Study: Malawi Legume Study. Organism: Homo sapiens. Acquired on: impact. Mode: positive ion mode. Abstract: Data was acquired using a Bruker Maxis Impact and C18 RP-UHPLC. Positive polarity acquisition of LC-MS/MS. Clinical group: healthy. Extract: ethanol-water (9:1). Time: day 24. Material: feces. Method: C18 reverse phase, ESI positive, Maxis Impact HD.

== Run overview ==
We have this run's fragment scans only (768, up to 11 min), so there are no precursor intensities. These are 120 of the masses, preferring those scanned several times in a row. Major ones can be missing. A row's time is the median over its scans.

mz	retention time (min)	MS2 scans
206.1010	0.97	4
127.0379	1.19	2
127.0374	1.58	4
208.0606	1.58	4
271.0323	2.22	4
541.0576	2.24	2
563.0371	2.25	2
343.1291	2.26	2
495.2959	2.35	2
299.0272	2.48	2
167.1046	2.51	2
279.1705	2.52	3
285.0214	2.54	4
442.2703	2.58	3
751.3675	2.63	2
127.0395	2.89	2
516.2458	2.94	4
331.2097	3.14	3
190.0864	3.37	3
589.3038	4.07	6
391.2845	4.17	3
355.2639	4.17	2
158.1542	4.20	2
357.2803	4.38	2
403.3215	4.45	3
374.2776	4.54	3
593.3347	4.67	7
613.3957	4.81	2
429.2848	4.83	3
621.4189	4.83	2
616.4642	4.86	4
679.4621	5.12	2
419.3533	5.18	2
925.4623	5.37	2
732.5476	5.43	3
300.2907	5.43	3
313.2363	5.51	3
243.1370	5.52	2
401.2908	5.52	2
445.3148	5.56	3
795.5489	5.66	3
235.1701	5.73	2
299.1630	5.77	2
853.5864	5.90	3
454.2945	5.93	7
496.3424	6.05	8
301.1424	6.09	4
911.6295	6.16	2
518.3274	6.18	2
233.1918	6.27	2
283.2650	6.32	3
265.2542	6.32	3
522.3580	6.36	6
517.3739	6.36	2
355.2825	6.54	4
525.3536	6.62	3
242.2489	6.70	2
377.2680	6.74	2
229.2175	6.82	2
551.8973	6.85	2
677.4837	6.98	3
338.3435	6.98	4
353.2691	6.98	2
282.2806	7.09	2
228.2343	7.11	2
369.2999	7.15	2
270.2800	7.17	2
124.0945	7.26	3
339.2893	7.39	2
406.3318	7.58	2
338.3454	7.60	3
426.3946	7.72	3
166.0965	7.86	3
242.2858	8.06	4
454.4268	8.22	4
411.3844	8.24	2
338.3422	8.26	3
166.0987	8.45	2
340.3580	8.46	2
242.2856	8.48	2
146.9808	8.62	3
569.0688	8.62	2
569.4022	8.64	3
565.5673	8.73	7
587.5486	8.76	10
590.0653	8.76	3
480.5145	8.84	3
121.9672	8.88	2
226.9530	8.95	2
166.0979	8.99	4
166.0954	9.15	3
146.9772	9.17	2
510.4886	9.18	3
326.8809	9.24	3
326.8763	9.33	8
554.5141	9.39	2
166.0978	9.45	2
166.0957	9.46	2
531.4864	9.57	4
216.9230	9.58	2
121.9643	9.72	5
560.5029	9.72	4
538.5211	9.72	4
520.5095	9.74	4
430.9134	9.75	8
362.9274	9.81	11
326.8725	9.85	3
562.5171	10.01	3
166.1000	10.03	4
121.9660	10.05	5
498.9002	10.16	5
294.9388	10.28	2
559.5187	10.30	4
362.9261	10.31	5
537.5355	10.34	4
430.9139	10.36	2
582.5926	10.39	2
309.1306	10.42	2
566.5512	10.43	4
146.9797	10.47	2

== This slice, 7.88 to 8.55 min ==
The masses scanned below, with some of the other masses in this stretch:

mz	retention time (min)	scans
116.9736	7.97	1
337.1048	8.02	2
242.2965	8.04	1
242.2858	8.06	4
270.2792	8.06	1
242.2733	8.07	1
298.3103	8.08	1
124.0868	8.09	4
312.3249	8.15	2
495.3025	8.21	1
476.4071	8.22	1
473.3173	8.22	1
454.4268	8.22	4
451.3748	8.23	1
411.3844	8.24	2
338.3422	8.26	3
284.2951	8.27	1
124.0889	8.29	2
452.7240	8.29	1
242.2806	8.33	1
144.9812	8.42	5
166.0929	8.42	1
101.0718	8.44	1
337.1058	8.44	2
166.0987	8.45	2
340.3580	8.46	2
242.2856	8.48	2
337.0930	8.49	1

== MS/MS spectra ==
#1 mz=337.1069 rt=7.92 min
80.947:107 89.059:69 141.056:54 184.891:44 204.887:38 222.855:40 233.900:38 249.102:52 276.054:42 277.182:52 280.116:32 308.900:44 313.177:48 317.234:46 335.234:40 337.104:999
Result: Tentative composition C18H18NaO5+. A better scan would help confirm this.

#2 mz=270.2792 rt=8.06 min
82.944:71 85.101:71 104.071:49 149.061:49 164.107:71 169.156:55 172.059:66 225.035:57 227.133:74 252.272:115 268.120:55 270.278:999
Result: Tentative composition C17H36NO+.

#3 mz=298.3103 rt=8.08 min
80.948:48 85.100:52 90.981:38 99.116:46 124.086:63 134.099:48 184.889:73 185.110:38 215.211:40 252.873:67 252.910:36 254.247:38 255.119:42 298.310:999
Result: The ion is C19H40NO+.

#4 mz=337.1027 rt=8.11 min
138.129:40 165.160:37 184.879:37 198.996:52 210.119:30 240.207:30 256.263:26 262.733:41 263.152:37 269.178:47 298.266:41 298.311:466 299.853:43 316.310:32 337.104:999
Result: Tentative composition C18H18NaO5+. A better scan would help confirm this.

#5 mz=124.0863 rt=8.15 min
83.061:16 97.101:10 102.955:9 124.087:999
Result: Tentative composition C6H10N3+.

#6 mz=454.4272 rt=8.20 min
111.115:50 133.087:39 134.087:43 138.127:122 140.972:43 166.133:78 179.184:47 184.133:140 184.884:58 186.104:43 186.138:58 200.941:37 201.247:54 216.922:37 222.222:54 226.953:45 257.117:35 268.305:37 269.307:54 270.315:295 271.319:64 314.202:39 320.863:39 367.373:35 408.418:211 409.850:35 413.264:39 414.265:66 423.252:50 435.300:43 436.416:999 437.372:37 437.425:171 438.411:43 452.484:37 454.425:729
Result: The ion is C28H56NO3+. (p = 0.95).
Annotated peaks: 138.127: C9H16N+ | 184.133: C10H18NO2+ | 222.222: C15H28N+ | 270.315: C18H40N+ (loss of C10H16O3) | 408.418: C27H54NO+ (loss of CH2O2) | 436.416: C28H54NO2+ (loss of H2O) | 454.425: C28H56NO3+ precursor

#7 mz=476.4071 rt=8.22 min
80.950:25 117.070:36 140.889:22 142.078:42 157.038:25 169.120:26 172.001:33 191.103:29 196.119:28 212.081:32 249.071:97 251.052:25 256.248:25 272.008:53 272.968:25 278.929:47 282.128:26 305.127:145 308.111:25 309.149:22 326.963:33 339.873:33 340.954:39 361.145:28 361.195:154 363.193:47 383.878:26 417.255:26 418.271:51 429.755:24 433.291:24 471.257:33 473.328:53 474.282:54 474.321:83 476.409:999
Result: The ion is C28H55NNaO3+. Another ion of the same compound would help confirm this.

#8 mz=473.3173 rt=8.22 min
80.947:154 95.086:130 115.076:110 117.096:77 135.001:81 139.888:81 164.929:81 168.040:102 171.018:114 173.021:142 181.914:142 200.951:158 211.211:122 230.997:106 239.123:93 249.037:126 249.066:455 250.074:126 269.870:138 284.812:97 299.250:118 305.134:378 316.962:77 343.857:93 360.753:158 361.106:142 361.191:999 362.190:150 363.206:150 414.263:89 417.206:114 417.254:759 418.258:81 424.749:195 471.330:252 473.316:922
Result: Tentative composition C29H46O3P+. A better scan would help confirm this.

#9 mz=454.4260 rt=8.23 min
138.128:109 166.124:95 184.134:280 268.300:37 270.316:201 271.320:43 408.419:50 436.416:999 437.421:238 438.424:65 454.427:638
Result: Tentatively 10-(octadecylamino)-10-oxodecanoic acid, CCCCCCCCCCCCCCCCCCNC(=O)CCCCCCCCC(=O)O or a related isomer (C28H55NO3, [M+H]+). (p = 0.67). Likely class: Fatty Acyls.
Annotated peaks: 138.128: C9H16N+ | 166.124: C10H16NO+ | 184.134: C10H18NO2+ | 270.316: C18H40N+ (loss of C10H16O3) | 408.419: C27H54NO+ (loss of CH2O2) | 436.416: C28H54NO2+ (loss of H2O) | 454.427: C28H56NO3+ precursor

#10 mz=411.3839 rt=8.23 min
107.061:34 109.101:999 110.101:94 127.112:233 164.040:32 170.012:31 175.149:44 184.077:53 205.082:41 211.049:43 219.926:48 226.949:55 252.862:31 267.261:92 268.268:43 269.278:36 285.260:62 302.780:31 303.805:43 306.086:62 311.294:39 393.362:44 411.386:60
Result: C26H51O3+; most likely C26H50O3 as [M+H]+. No structure assigned. A better scan would help confirm this. (p = 0.73).
Annotated peaks: 109.101: C8H13+ | 127.112: C8H15O+ | 175.149: C13H19+ | 411.386: C26H51O3+ precursor

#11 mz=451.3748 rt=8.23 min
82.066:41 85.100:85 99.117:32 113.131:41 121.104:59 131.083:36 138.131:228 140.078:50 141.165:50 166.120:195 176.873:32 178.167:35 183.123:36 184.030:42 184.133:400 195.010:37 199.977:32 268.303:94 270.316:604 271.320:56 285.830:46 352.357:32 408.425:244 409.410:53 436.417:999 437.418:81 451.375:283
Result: Tentative composition C26H52NaO4+. Another ion of the same compound would help confirm this. Some main peaks are unassigned, so the spectrum may be mixed.

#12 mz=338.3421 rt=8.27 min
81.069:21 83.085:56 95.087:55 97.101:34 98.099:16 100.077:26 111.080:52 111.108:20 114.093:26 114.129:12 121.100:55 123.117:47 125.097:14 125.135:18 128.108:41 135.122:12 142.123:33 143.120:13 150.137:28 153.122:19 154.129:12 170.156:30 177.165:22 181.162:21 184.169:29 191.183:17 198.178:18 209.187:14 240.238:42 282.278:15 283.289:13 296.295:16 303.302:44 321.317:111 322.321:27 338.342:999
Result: A weak lead: FA 22:1 amide, C22H43NO, [M+H]+.

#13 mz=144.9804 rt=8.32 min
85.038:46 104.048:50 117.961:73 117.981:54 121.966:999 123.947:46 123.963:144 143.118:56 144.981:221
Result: Reads as inorganic or metal-containing ion. (p = 0.80)

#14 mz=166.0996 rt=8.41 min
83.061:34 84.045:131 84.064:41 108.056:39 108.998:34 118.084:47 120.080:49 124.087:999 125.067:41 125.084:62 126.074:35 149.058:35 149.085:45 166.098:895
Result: C8H12N3O+; most likely C8H11N3O as [M+H]+. No structure assigned. (p = 0.81).
Possible structures for C8H11N3O [M+H]+ (probability): N-(2,4-diaminophenyl)acetamide, CC(=O)Nc1ccc(N)cc1N, p=0.06 | CC(=O)Nc1ccc(C)c(N)n1 (in silico), p=0.05 | CC(=O)Nc1nc(N)ccc1C (in silico), p=0.04 | CC(=O)Nc1cc(C)cc(N)n1 (in silico), p=0.04 | none of these, p=0.81
Annotated peaks: 84.045: C4H6NO+ (loss of C4H6N2) | 124.087: C6H10N3+ (loss of C2H2O) | 166.098: C8H12N3O+ precursor

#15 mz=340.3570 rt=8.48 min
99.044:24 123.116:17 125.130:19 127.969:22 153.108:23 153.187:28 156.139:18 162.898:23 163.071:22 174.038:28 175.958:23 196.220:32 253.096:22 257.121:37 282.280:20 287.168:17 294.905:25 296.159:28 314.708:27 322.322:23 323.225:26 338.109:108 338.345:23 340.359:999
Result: Tentative composition C22H46NO+. A better scan would help confirm this.

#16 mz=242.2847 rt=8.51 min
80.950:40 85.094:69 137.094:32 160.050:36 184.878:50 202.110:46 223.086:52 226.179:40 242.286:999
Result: The ion is C16H36N+.

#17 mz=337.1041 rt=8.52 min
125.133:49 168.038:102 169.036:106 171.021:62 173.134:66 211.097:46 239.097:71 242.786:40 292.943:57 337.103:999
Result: Tentative composition C18H18NaO5+. A better scan would help confirm this.

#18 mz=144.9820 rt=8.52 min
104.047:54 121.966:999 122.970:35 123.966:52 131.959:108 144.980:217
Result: Reads as inorganic or metal-containing ion. (p = 0.80)

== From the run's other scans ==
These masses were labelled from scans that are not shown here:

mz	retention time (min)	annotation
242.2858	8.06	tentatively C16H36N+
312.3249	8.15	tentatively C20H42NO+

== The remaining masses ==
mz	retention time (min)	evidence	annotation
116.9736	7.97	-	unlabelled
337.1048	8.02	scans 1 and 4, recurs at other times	tentatively C18H18NaO5+ (perhaps background, or a peak's tail)
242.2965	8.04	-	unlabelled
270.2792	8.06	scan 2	tentatively C17H36NO+
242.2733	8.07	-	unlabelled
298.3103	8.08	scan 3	probably C19H40NO+
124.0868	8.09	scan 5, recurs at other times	tentatively C6H10N3+ (perhaps background, or a peak's tail)
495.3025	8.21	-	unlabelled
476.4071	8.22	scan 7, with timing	probably [M+Na]+ of the molecule that gives 454.4268 (tentatively 10-(octadecylamino)-10-oxodecanoic acid or an isomer), usually a lab contaminant
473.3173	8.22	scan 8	tentatively C29H46O3P+
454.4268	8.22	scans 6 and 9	tentatively 10-(octadecylamino)-10-oxodecanoic acid or an isomer, C28H55NO3 [M+H]+, usually a lab contaminant
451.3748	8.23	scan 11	tentatively C26H52NaO4+ (the spectrum may be mixed)
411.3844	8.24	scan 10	probably C26H50O3 [M+H]+
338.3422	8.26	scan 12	tentatively FA 22:1 amide, C22H43NO [M+H]+, usually a lab contaminant
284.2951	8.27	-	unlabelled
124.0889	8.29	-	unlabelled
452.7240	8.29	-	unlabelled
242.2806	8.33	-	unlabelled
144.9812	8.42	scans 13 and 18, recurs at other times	probably an inorganic or metal-containing ion (perhaps background, or a peak's tail)
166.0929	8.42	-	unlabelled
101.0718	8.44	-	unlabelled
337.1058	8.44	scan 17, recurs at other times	tentatively C18H18NaO5+ (perhaps background, or a peak's tail)
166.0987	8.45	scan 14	probably C8H11N3O [M+H]+
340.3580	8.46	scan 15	tentatively C22H46NO+
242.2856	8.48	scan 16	probably C16H36N+
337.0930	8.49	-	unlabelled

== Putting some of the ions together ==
- At 8.22 min, 2 masses probably come from one molecule, tentatively 10-(octadecylamino)-10-oxodecanoic acid or an isomer (C28H55NO3), usually a lab contaminant: 454.4268 [M+H]+ and 476.4071 [M+Na]+.